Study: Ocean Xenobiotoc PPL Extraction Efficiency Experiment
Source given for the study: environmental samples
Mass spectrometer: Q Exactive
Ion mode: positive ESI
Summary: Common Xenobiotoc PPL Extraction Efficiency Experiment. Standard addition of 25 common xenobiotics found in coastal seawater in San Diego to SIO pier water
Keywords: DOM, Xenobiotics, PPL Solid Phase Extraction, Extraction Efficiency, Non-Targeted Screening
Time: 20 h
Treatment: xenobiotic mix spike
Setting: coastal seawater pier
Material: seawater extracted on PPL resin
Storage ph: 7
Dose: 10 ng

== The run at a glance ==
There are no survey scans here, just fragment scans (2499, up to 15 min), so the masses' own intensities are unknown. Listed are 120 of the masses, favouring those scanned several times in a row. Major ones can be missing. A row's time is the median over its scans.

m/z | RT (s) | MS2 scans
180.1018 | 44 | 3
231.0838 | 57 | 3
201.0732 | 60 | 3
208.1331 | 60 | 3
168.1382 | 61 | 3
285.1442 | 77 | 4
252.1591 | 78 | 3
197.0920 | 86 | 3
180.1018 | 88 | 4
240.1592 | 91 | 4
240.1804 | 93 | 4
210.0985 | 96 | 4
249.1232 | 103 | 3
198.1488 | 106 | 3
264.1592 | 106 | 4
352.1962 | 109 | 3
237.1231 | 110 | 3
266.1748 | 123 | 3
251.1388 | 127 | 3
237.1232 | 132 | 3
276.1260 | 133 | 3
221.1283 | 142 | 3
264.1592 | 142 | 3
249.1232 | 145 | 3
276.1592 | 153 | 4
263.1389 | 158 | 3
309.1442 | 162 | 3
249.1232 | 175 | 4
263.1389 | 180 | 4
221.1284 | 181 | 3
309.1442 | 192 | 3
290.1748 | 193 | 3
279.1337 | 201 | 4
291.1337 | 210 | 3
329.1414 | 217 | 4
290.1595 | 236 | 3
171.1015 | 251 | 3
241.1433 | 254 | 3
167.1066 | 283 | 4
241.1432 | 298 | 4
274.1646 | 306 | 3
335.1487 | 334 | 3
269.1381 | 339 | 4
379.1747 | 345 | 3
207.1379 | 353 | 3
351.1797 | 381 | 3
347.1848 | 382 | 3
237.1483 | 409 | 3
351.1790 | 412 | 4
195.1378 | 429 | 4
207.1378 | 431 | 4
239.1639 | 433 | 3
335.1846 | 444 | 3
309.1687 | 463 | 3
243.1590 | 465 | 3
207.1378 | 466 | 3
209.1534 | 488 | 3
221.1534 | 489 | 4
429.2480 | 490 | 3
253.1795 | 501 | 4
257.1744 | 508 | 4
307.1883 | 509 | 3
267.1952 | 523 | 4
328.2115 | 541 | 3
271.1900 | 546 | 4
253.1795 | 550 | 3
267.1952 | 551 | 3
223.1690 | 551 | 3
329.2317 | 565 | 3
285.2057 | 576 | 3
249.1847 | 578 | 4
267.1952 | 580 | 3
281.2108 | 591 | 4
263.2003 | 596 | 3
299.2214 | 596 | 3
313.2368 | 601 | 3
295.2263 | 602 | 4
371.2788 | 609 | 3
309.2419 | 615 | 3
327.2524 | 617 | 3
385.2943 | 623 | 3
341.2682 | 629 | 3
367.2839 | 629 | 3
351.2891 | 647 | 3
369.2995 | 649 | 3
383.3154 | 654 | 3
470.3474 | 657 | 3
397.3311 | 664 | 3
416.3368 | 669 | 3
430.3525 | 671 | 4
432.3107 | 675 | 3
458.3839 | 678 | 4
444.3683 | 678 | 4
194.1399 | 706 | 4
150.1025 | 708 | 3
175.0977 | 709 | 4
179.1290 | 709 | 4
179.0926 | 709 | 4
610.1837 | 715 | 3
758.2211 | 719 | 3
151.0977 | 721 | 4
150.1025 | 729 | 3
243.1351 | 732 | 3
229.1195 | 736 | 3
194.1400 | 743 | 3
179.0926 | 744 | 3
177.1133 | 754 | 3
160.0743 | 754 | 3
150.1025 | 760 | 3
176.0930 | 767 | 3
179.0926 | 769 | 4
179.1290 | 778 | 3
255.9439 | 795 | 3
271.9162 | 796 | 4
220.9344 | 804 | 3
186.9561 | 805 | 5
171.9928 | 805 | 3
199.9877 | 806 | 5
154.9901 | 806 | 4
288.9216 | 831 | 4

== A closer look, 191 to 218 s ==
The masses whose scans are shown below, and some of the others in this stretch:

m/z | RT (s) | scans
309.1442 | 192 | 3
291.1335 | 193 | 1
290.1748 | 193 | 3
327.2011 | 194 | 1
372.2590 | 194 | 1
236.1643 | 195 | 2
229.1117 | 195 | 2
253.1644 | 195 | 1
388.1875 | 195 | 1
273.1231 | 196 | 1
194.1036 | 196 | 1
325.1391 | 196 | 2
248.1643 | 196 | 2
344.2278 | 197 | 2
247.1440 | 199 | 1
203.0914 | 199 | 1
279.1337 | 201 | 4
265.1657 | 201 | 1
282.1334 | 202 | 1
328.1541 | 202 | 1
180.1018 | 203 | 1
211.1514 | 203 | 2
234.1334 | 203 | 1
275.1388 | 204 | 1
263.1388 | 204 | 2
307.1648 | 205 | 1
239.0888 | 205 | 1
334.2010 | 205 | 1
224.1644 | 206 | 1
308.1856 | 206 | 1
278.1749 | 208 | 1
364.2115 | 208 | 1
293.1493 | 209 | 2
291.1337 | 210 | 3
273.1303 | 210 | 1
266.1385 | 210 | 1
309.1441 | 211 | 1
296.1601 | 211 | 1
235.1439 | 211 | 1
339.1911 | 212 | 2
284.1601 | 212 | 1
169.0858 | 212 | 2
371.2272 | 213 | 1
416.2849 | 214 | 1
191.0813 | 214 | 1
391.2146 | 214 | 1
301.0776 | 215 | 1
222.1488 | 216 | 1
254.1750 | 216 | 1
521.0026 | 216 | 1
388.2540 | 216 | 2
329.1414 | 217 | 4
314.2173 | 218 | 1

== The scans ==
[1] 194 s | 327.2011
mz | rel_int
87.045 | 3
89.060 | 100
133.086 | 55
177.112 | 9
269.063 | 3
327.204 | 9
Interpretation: Ion formula C14H31O8+; adduct and structure open. Confidence 1.00. Likely class: Organooxygen compounds.
Peak assignments: m/z 89.060 C4H9O2+; m/z 177.112 C8H17O4+; m/z 327.204 C14H31O8+ (precursor)

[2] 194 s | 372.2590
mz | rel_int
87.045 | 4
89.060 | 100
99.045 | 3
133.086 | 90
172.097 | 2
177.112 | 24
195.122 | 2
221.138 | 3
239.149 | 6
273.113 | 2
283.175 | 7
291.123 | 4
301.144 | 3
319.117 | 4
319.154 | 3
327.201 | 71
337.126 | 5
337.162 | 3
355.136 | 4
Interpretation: C16H38NO8+; most likely C16H34O8 as [M+NH4]+. No structure assigned. Confidence 0.95. Likely class: Organooxygen compounds.
Peak assignments: m/z 87.045 C4H7O2+; m/z 89.060 C4H9O2+; m/z 177.112 C8H17O4+; m/z 239.149 C10H23O6+; m/z 283.175 C12H27O7+ loss of C4H11NO; m/z 327.201 C14H31O8+ loss of C2H7N
Structure candidates for C16H34O8 [M+NH4]+, most likely first: CCOCCOCCOCCOCCOCCOCCOCCO (0.20); something else (0.80)

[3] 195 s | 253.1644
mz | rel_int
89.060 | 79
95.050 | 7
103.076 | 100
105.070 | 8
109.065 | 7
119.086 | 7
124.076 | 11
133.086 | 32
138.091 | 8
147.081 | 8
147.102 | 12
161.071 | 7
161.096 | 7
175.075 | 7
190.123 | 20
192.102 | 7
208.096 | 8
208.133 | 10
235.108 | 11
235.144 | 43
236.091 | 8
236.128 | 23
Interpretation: Fragments with one fitting formula: 147.102 C7H15O3+, 138.091 C8H12NO+, 124.076 C7H10NO+, 119.086 C9H11+, 105.070 C8H9+, 103.076 C5H11O2+, 95.050 C6H7O+, 89.060 C4H9O2+. Possible markers: 89.060 (polyethylene glycol unit). No confident formula. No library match.

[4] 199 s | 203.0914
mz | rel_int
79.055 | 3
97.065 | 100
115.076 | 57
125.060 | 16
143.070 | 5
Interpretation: Ion formula C9H15O5+; adduct and structure open. Confidence 0.99.
Peak assignments: m/z 97.065 C6H9O+; m/z 115.076 C6H11O2+ loss of C3H4O3; m/z 125.060 C7H9O2+ loss of C2H6O3; m/z 143.070 C7H11O3+ loss of C2H4O2

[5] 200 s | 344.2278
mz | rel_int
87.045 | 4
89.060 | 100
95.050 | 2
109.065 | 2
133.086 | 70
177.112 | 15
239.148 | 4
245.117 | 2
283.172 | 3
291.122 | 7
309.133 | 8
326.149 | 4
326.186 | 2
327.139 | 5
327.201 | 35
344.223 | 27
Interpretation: C14H30O8, seen as [M+NH4]+; assigned to heptaethylene glycol, OCCOCCOCCOCCOCCOCCOCCO. Confidence 0.93. Likely class: Organooxygen compounds.
Peak assignments: m/z 89.060 C4H9O2+; m/z 177.112 C8H17O4+; m/z 327.201 C14H31O8+ loss of NH3
Structure candidates for C14H30O8 [M+NH4]+, most likely first: heptaethylene glycol, OCCOCCOCCOCCOCCOCCOCCO (0.93); something else (0.07)

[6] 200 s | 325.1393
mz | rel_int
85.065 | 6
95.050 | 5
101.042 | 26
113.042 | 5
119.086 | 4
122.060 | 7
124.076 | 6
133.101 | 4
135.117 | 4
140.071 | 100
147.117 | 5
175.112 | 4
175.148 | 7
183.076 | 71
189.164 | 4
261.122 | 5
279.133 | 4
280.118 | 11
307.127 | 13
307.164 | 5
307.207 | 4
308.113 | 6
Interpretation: C15H21N2O6+; most likely C15H20N2O6 as [M+H]+. No structure assigned. Confidence 0.84.
Peak assignments: m/z 85.065 C5H9O+; m/z 95.050 C6H7O+; m/z 119.086 C9H11+; m/z 122.060 C7H8NO+; m/z 124.076 C7H10NO+; m/z 135.117 C10H15+; m/z 140.071 C7H10NO2+; m/z 147.117 C11H15+; m/z 175.112 C12H15O+; m/z 175.148 C13H19+; m/z 183.076 C8H11N2O3+; m/z 189.164 C14H21+; m/z 280.118 C14H18NO5+ loss of CH3NO; m/z 308.113 C15H18NO6+ loss of NH3

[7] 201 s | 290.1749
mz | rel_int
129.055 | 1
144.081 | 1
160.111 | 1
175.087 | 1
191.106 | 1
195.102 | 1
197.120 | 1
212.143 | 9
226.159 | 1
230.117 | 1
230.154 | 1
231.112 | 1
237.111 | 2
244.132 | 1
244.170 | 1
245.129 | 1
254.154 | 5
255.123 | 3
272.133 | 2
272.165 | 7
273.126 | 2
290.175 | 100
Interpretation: Ion formula C17H24NO3+; adduct and structure open. Confidence 1.00.
Peak assignments: m/z 129.055 C6H9O3+; m/z 144.081 C10H10N+; m/z 195.102 C11H15O3+ loss of C6H9N; m/z 197.120 C14H15N+•; m/z 212.143 C15H18N+ loss of C2H6O3; m/z 226.159 C16H20N+ loss of CH2O2 + H2O; m/z 230.117 C14H16NO2+ loss of C3H8O; m/z 230.154 C15H20NO+ loss of C2H4O2; m/z 244.170 C16H22NO+ loss of CH2O2; m/z 254.154 C17H20NO+ loss of 2 H2O; m/z 272.165 C17H22NO2+ loss of H2O; m/z 290.175 C17H24NO3+ (precursor)

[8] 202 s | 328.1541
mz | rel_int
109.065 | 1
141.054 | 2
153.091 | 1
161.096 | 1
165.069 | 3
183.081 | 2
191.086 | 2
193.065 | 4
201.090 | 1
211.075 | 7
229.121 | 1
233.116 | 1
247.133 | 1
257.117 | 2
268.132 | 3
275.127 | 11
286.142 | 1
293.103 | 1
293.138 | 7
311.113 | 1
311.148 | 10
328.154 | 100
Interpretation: Ion formula C19H22NO4+; adduct and structure open. Confidence 0.99.
Peak assignments: m/z 109.065 C7H9O+; m/z 141.054 C7H9O3+; m/z 153.091 C9H13O2+; m/z 161.096 C11H13O+; m/z 165.069 C13H9+; m/z 183.081 C13H11O+; m/z 191.086 C15H11+; m/z 193.065 C14H9O+; m/z 201.090 C13H13O2+; m/z 211.075 C14H11O2+; m/z 247.133 C15H19O3+ loss of C4H3NO; m/z 257.117 C16H17O3+ loss of C3H5NO; m/z 275.127 C16H19O4+ loss of C3H3N; m/z 328.154 C19H22NO4+ (precursor)

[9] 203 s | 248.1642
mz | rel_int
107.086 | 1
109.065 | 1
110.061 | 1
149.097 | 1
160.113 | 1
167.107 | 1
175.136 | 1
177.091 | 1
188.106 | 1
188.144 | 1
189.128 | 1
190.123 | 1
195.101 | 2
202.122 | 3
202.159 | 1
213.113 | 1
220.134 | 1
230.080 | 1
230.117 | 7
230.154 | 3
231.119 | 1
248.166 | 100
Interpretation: Ion formula C15H22NO2+; adduct and structure open. Confidence 0.96.
Peak assignments: m/z 107.086 C8H11+; m/z 109.065 C7H9O+; m/z 110.061 C6H8NO+; m/z 149.097 C10H13O+ loss of C5H9NO; m/z 160.113 C11H14N+ loss of C4H8O2; m/z 167.107 C10H15O2+ loss of C5H7N; m/z 175.136 C12H17N+•; m/z 177.091 C11H13O2+ loss of C4H9N; m/z 188.144 C13H18N+ loss of C2H4O2; m/z 189.128 C13H17O+ loss of C2H5NO; m/z 190.123 C12H16NO+ loss of C3H6O; m/z 202.122 C13H16NO+ loss of C2H6O; m/z 202.159 C14H20N+ loss of CH2O2; m/z 220.134 C13H18NO2+ loss of C2H4; m/z 230.154 C15H20NO+ loss of H2O; m/z 248.166 C15H22NO2+ (precursor)

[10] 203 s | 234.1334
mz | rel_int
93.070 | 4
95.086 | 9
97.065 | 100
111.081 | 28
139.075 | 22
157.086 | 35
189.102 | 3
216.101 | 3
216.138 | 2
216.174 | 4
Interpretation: C10H20NO5+; most likely C10H16O5 as [M+NH4]+. No structure assigned. Confidence 0.97. Likely class: Lactones.
Peak assignments: m/z 93.070 C7H9+; m/z 95.086 C7H11+; m/z 97.065 C6H9O+; m/z 111.081 C7H11O+; m/z 139.075 C8H11O2+; m/z 157.086 C8H13O3+ loss of C2H7NO2

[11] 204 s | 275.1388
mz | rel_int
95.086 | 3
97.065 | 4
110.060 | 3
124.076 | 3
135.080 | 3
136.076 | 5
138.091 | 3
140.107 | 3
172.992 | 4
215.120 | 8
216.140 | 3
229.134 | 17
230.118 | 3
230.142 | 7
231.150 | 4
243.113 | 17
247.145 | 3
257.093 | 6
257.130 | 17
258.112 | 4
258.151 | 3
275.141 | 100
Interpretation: Ion formula C15H19N2O3+; adduct and structure open. Confidence 0.99.
Peak assignments: m/z 95.086 C7H11+; m/z 97.065 C6H9O+; m/z 110.060 C6H8NO+; m/z 124.076 C7H10NO+; m/z 135.080 C9H11O+; m/z 136.076 C8H10NO+; m/z 138.091 C8H12NO+; m/z 140.107 C8H14NO+; m/z 229.134 C14H17N2O+ loss of CH2O2; m/z 230.118 C14H16NO2+ loss of CH3NO; m/z 230.142 C14H18N2O+•; m/z 231.150 C14H19N2O+ loss of CO2; m/z 243.113 C14H15N2O2+ loss of CH4O; m/z 247.145 C14H19N2O2+ loss of CO; m/z 257.130 C15H17N2O2+ loss of H2O; m/z 275.141 C15H19N2O3+ (precursor)

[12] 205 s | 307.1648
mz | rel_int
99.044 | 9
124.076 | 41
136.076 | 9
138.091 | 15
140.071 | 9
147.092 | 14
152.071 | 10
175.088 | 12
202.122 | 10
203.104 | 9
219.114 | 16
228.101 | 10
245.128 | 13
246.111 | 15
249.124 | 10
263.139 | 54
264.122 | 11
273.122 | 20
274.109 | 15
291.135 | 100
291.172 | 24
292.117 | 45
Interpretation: Best ion formula, uncertain: C16H23N2O4+. Another ion of the same compound would help confirm this. Confidence 0.63.
Peak assignments: m/z 99.044 C5H7O2+; m/z 124.076 C7H10NO+; m/z 136.076 C8H10NO+; m/z 138.091 C8H12NO+; m/z 140.071 C7H10NO2+; m/z 147.092 C9H11N2+; m/z 152.071 C8H10NO2+; m/z 175.088 C10H11N2O+; m/z 202.122 C13H16NO+; m/z 219.114 C12H15N2O2+ loss of C4H8O2; m/z 245.128 C14H17N2O2+ loss of C2H6O2; m/z 249.124 C13H17N2O3+ loss of C3H6O; m/z 263.139 C14H19N2O3+ loss of C2H4O; m/z 291.135 C15H19N2O4+ loss of CH4

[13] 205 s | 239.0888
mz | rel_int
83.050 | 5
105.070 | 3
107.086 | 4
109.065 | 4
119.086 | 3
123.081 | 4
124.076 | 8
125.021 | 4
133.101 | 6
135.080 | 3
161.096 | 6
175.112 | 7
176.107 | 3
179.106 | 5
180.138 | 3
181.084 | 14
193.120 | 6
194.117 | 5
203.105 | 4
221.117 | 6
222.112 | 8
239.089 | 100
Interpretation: Comes out with scan 10, and together they fit one molecule, C10H16O5, as [M+NH4]+ there and [M+Na]+ here. That would make the ion C10H16NaO5+.
Peak assignments: m/z 83.050 C5H7O+; m/z 105.070 C8H9+; m/z 107.086 C8H11+; m/z 109.065 C7H9O+; m/z 119.086 C9H11+; m/z 125.021 C4H6NaO3+; m/z 135.080 C9H11O+; m/z 181.084 C8H14NaO3+ loss of C2H2O2; m/z 239.089 C10H16NaO5+ (precursor)

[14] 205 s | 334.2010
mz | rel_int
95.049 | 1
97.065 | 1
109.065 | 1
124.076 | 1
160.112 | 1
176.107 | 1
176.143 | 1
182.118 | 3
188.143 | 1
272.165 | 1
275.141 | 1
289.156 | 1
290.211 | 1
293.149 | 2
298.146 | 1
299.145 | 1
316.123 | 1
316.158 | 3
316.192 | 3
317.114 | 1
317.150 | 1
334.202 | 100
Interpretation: Ion formula C19H28NO4+; adduct and structure open. Confidence 0.98.
Peak assignments: m/z 95.049 C6H7O+; m/z 97.065 C6H9O+; m/z 109.065 C7H9O+; m/z 124.076 C7H10NO+; m/z 160.112 C11H14N+; m/z 176.107 C11H14NO+; m/z 176.143 C12H18N+; m/z 182.118 C10H16NO2+; m/z 188.143 C13H18N+; m/z 272.165 C17H22NO2+ loss of C2H6O2; m/z 290.211 C18H28NO2+ loss of CO2; m/z 316.192 C19H26NO3+ loss of H2O; m/z 334.202 C19H28NO4+ (precursor)
Structure candidates for C19H27NO4 [M+H]+, most likely first: Drotebanol, COc1ccc2c(c1OC)C13CCN(C)C(C2)C1(O)CCC(O)C3 (0.23); CC12CCC3C(CC(=NO)C4(O)CC(=O)CCC34C)C1CCC2=O (0.03); something else (0.74)

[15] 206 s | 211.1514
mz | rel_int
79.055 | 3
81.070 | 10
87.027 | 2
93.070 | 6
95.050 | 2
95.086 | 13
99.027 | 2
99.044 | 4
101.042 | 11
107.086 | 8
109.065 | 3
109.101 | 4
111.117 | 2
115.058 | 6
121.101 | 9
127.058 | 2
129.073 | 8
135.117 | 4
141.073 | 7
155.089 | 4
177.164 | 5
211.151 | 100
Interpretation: Ion formula C13H23S+; adduct and structure open. Confidence 0.99.
Peak assignments: m/z 79.055 C6H7+; m/z 81.070 C6H9+; m/z 87.027 C4H7S+; m/z 93.070 C7H9+; m/z 95.086 C7H11+; m/z 99.027 C5H7S+; m/z 101.042 C5H9S+; m/z 107.086 C8H11+; m/z 109.101 C8H13+; m/z 111.117 C8H15+; m/z 115.058 C6H11S+ loss of C7H12; m/z 127.058 C7H11S+ loss of C6H12; m/z 129.073 C7H13S+ loss of C6H10; m/z 135.117 C10H15+ loss of C3H8S; m/z 141.073 C8H13S+ loss of C5H10; m/z 155.089 C9H15S+ loss of C4H8; m/z 177.164 C13H21+ loss of H2S; m/z 211.151 C13H23S+ (precursor)

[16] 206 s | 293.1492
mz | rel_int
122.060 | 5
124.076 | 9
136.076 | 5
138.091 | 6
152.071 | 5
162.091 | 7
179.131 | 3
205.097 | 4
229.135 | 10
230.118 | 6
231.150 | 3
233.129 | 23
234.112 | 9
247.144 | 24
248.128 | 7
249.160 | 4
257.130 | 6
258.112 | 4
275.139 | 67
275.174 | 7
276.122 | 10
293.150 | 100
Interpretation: Ion formula C15H21N2O4+; adduct and structure open. Confidence 1.00.
Peak assignments: m/z 122.060 C7H8NO+; m/z 124.076 C7H10NO+; m/z 136.076 C8H10NO+; m/z 138.091 C8H12NO+; m/z 152.071 C8H10NO2+; m/z 162.091 C10H12NO+; m/z 205.097 C11H13N2O2+ loss of C4H8O2; m/z 229.135 C14H17N2O+ loss of CH2O2 + H2O; m/z 230.118 C14H16NO2+ loss of CH5NO2; m/z 231.150 C14H19N2O+ loss of CH2O3; m/z 233.129 C13H17N2O2+ loss of C2H4O2; m/z 234.112 C13H16NO3+ loss of C2H5NO; m/z 247.144 C14H19N2O2+ loss of CH2O2; m/z 248.128 C14H18NO3+ loss of CH3NO; m/z 249.160 C14H21N2O2+ loss of CO2; m/z 257.130 C15H17N2O2+ loss of 2 H2O; m/z 258.112 C15H16NO3+ loss of H2O + NH3; m/z 275.139 C15H19N2O3+ loss of H2O; m/z 293.150 C15H21N2O4+ (precursor)

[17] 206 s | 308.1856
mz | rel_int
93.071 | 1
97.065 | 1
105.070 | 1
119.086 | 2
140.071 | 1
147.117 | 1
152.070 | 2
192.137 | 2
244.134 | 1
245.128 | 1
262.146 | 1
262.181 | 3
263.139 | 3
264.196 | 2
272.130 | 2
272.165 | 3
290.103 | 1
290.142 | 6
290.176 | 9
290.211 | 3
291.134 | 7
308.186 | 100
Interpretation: Ion formula C17H26NO4+; adduct and structure open. Confidence 0.90.
Peak assignments: m/z 93.071 C7H9+; m/z 97.065 C6H9O+; m/z 105.070 C8H9+; m/z 119.086 C9H11+; m/z 140.071 C7H10NO2+; m/z 147.117 C11H15+; m/z 152.070 C8H10NO2+; m/z 244.134 C15H18NO2+; m/z 262.181 C16H24NO2+ loss of CH2O2; m/z 264.196 C16H26NO2+ loss of CO2; m/z 272.165 C17H22NO2+ loss of 2 H2O; m/z 290.176 C17H24NO3+ loss of H2O; m/z 308.186 C17H26NO4+ (precursor)

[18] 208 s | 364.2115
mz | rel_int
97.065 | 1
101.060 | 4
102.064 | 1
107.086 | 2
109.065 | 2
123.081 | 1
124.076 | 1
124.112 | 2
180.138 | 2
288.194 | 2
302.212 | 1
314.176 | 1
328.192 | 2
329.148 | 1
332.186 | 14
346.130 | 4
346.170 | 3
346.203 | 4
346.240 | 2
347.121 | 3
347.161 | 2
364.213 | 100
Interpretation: Ion formula C20H30NO5+; adduct and structure open. Confidence 0.99.
Peak assignments: m/z 97.065 C6H9O+; m/z 101.060 C5H9O2+; m/z 107.086 C8H11+; m/z 109.065 C7H9O+; m/z 124.076 C7H10NO+; m/z 124.112 C8H14N+; m/z 180.138 C11H18NO+; m/z 302.212 C19H28NO2+ loss of CH2O3; m/z 314.176 C19H24NO3+; m/z 328.192 C20H26NO3+ loss of 2 H2O; m/z 332.186 C19H26NO4+ loss of CH4O; m/z 364.213 C20H30NO5+ (precursor)

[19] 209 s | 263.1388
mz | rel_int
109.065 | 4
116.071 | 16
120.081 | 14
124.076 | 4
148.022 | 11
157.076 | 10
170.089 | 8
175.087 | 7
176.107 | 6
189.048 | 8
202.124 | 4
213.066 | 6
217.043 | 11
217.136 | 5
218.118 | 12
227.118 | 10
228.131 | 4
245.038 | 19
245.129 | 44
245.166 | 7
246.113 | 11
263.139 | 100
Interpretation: Ion formula C14H19N2O3+; adduct and structure open. Confidence 0.99.
Peak assignments: m/z 109.065 C7H9O+; m/z 116.071 C5H10NO2+; m/z 120.081 C8H10N+; m/z 124.076 C7H10NO+; m/z 157.076 C10H9N2+; m/z 175.087 C10H11N2O+ loss of C4H8O2; m/z 176.107 C11H14NO+ loss of C3H5NO2; m/z 202.124 C13H16NO+ loss of CH3NO2; m/z 218.118 C13H16NO2+ loss of CH3NO; m/z 227.118 C14H15N2O+ loss of 2 H2O; m/z 245.129 C14H17N2O2+ loss of H2O; m/z 246.113 C14H16NO3+ loss of NH3; m/z 263.139 C14H19N2O3+ (precursor)

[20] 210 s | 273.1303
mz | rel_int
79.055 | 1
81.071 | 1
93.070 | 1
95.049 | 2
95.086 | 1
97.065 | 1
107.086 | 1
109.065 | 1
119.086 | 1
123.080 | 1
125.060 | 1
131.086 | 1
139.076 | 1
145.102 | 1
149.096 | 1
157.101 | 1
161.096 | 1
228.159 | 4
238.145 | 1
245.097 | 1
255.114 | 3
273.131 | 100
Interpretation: C11H22NaO6+; most likely C11H22O6 as [M+Na]+. No structure assigned. Another ion of the same compound would help confirm this. Confidence 0.80.
Peak assignments: m/z 79.055 C6H7+; m/z 81.071 C6H9+; m/z 93.070 C7H9+; m/z 95.049 C6H7O+; m/z 95.086 C7H11+; m/z 97.065 C6H9O+; m/z 107.086 C8H11+; m/z 109.065 C7H9O+; m/z 119.086 C9H11+; m/z 125.060 C7H9O2+; m/z 131.086 C10H11+; m/z 139.076 C8H11O2+; m/z 145.102 C11H13+; m/z 149.096 C10H13O+; m/z 273.131 C11H22NaO6+ (precursor)

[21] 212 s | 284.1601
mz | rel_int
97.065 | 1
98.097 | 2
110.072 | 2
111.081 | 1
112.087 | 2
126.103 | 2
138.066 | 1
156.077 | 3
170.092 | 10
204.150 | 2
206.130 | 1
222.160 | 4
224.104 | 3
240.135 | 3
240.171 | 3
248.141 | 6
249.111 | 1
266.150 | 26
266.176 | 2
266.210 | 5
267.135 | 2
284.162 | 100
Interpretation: Best ion formula, uncertain: C13H22N3O4+. Confidence 0.85.
Peak assignments: m/z 97.065 C6H9O+; m/z 98.097 C6H12N+; m/z 110.072 C5H8N3+; m/z 111.081 C7H11O+; m/z 112.087 C5H10N3+; m/z 126.103 C6H12N3+; m/z 138.066 C6H8N3O+; m/z 156.077 C6H10N3O2+; m/z 170.092 C7H12N3O2+; m/z 204.150 C12H18N3+ loss of CH4O4; m/z 206.130 C11H16N3O+ loss of C2H6O3; m/z 222.160 C12H20N3O+ loss of CH2O3; m/z 224.104 C10H14N3O3+ loss of C3H8O; m/z 240.135 C11H18N3O3+ loss of C2H4O; m/z 240.171 C12H22N3O2+ loss of CO2; m/z 248.141 C13H18N3O2+ loss of 2 H2O; m/z 266.150 C13H20N3O3+ loss of H2O; m/z 267.135 C13H19N2O4+ loss of NH3; m/z 284.162 C13H22N3O4+ (precursor)

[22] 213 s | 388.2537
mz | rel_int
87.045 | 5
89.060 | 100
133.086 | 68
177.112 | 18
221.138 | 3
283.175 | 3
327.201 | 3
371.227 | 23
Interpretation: C16H34O9, seen as [M+NH4]+; assigned to Octaethylene glycol, OCCOCCOCCOCCOCCOCCOCCOCCO. Confidence 0.91. Likely class: Organooxygen compounds.
Peak assignments: m/z 87.045 C4H7O2+; m/z 89.060 C4H9O2+; m/z 177.112 C8H17O4+; m/z 371.227 C16H35O9+ loss of NH3
Structure candidates for C16H34O9 [M+NH4]+, most likely first: Octaethylene glycol, OCCOCCOCCOCCOCCOCCOCCOCCO (0.91); something else (0.09)

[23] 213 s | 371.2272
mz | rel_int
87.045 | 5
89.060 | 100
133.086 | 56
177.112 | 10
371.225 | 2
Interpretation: Comes out with scan 22, and the two masses fit one molecule, C16H34O9, as [M+NH4]+ there and [M+H]+ here. So this ion is probably C16H35O9+.
Peak assignments: m/z 87.045 C4H7O2+; m/z 89.060 C4H9O2+; m/z 177.112 C8H17O4+; m/z 371.225 C16H35O9+ (precursor)

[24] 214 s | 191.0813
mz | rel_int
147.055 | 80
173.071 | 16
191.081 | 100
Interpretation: Best ion formula, uncertain: C10H11N2O2+. Confidence 0.74.
Peak assignments: m/z 147.055 C8H7N2O+ loss of C2H4O; m/z 173.071 C10H9N2O+ loss of H2O; m/z 191.081 C10H11N2O2+ (precursor)

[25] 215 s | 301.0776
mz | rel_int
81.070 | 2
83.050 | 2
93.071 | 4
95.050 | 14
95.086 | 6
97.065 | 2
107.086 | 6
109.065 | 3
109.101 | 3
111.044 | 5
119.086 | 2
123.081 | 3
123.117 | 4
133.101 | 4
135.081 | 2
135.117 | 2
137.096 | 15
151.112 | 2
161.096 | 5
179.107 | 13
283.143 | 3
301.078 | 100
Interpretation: Fragments with one fitting formula: 137.096 C9H13O+, 135.081 C9H11O+, 97.065 C6H9O+, 95.086 C7H11+, 95.050 C6H7O+, 93.071 C7H9+, 81.070 C6H9+. No confident formula. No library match.

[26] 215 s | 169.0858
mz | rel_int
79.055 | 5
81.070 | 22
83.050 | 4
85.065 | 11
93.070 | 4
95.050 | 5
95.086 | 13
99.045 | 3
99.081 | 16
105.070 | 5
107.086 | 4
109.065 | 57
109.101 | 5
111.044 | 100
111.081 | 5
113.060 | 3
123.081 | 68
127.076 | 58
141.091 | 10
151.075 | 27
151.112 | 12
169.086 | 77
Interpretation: Ion formula C9H13O3+; adduct and structure open. Confidence 1.00.
Peak assignments: m/z 79.055 C6H7+ loss of C3H6O3; m/z 81.070 C6H9+ loss of C3H4O3; m/z 85.065 C5H9O+ loss of C4H4O2; m/z 95.050 C6H7O+ loss of C3H6O2; m/z 95.086 C7H11+ loss of C2H2O3; m/z 99.081 C6H11O+ loss of C3H2O2; m/z 105.070 C8H9+ loss of CH2O2 + H2O; m/z 107.086 C8H11+ loss of CH2O3; m/z 109.065 C7H9O+ loss of C2H4O2; m/z 111.044 C6H7O2+ loss of C3H6O; m/z 111.081 C7H11O+ loss of C2H2O2; m/z 127.076 C7H11O2+ loss of C2H2O; m/z 141.091 C8H13O2+ loss of CO; m/z 151.075 C9H11O2+ loss of H2O; m/z 169.086 C9H13O3+ (precursor)
Structure candidates for C9H12O3 [M+H]+, most likely first: 3-methyl-2-(3-oxobutyl)-2H-furan-5-one, CC(=O)CCC1OC(=O)C=C1C (0.10); Epoxyoxophorone, CC1(C)CC(=O)C2OC2(C)C1=O (0.04); 2-(3-oxobutyl)cyclopentane-1,3-dione, CC(=O)CCC1C(=O)CCC1=O (0.03); CC(=O)CCC1=C(C)COC1=O (in silico) (0.03); something else (0.80)

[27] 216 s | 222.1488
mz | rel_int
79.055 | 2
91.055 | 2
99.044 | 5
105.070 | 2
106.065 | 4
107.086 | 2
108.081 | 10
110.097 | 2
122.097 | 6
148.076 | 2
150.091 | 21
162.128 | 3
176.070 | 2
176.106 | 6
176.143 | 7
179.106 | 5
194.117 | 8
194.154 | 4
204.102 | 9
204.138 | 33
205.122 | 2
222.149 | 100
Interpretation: Ion formula C13H20NO2+; adduct and structure open. Confidence 0.99.
Peak assignments: m/z 79.055 C6H7+; m/z 91.055 C7H7+; m/z 99.044 C5H7O2+; m/z 105.070 C8H9+; m/z 106.065 C7H8N+; m/z 107.086 C8H11+; m/z 108.081 C7H10N+; m/z 110.097 C7H12N+; m/z 122.097 C8H12N+; m/z 148.076 C9H10NO+ loss of C4H10O; m/z 150.091 C9H12NO+ loss of C4H8O; m/z 162.128 C11H16N+ loss of C2H4O2; m/z 176.143 C12H18N+ loss of CH2O2; m/z 179.106 C11H15O2+ loss of C2H5N; m/z 194.117 C11H16NO2+ loss of C2H4; m/z 194.154 C12H20NO+ loss of CO; m/z 204.138 C13H18NO+ loss of H2O; m/z 205.122 C13H17O2+ loss of NH3; m/z 222.149 C13H20NO2+ (precursor)

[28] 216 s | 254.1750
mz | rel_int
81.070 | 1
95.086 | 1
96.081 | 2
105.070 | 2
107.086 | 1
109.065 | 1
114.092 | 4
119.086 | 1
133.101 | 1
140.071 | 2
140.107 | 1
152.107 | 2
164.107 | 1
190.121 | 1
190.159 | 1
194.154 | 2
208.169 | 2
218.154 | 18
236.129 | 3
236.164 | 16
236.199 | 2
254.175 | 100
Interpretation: C14H24NO3+; most likely C14H23NO3 as [M+H]+. No structure assigned. Confidence 0.84.
Peak assignments: m/z 81.070 C6H9+; m/z 95.086 C7H11+; m/z 96.081 C6H10N+; m/z 105.070 C8H9+; m/z 107.086 C8H11+; m/z 109.065 C7H9O+; m/z 114.092 C6H12NO+; m/z 119.086 C9H11+; m/z 140.071 C7H10NO2+; m/z 140.107 C8H14NO+; m/z 152.107 C9H14NO+; m/z 164.107 C10H14NO+ loss of C4H10O2; m/z 190.159 C13H20N+ loss of CH2O2 + H2O; m/z 194.154 C12H20NO+ loss of C2H4O2; m/z 208.169 C13H22NO+ loss of CH2O2; m/z 218.154 C14H20NO+ loss of 2 H2O; m/z 236.164 C14H22NO2+ loss of H2O; m/z 254.175 C14H24NO3+ (precursor)

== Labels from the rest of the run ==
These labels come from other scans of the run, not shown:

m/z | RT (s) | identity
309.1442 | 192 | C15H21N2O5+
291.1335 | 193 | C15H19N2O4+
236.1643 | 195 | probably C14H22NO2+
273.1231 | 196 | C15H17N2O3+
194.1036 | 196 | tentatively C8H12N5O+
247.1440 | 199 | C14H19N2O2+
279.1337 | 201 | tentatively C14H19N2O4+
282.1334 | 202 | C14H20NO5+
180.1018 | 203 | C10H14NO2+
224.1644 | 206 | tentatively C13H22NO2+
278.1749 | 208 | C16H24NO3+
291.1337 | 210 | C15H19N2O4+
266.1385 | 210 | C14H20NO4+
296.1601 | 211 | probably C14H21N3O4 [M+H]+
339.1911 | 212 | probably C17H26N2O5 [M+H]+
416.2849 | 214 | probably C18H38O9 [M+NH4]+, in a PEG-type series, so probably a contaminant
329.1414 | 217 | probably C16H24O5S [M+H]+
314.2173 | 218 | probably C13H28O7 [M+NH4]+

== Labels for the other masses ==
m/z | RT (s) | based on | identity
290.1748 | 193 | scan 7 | C17H24NO3+
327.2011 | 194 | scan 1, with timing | probably [M+H]+ of the molecule that gives 344.2278 (heptaethylene glycol), usually a lab contaminant
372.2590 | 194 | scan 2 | probably C16H34O8 [M+NH4]+, in a PEG-type series, so probably a contaminant
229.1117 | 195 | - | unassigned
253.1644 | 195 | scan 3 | unassigned
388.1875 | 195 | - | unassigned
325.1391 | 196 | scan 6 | probably C15H20N2O6 [M+H]+
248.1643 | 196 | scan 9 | C15H22NO2+
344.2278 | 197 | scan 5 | heptaethylene glycol, C14H30O8 [M+NH4]+, usually a lab contaminant
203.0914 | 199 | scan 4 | C9H15O5+
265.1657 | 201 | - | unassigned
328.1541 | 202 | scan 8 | C19H22NO4+
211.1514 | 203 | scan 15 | C13H23S+
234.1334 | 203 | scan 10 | probably C10H16O5 [M+NH4]+
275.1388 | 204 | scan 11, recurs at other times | C15H19N2O3+ (perhaps background, or a peak's tail)
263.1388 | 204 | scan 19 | C14H19N2O3+
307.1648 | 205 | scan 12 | tentatively C16H23N2O4+
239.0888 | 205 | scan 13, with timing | probably [M+Na]+ of the molecule that gives 234.1334 (C10H16O5)
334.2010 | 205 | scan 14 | C19H28NO4+
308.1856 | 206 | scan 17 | C17H26NO4+
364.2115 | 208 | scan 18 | C20H30NO5+
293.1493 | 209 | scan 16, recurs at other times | C15H21N2O4+ (perhaps background, or a peak's tail)
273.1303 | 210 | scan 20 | probably C11H22O6 [M+Na]+
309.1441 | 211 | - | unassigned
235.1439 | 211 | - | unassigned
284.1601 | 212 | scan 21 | tentatively C13H22N3O4+
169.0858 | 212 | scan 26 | C9H13O3+
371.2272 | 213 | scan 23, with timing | probably [M+H]+ of the molecule that gives 388.2540 (Octaethylene glycol), usually a lab contaminant
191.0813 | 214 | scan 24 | tentatively C10H11N2O2+
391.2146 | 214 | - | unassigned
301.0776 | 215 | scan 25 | unassigned
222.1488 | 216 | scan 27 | C13H20NO2+
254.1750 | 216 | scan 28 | probably C14H23NO3 [M+H]+
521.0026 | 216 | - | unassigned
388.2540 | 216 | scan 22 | Octaethylene glycol, C16H34O9 [M+NH4]+, usually a lab contaminant

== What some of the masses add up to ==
- At 197 s, 2 masses probably come from one molecule, heptaethylene glycol (C14H30O8), usually a lab contaminant: 344.2278 [M+NH4]+ and 327.2011 [M+H]+.
- At 203 s, 2 masses probably come from one molecule, C10H16O5: 234.1334 [M+NH4]+ and 239.0888 [M+Na]+.
- At 216 s, 2 masses probably come from one molecule, Octaethylene glycol (C16H34O9), usually a lab contaminant: 388.2540 [M+NH4]+ and 371.2272 [M+H]+.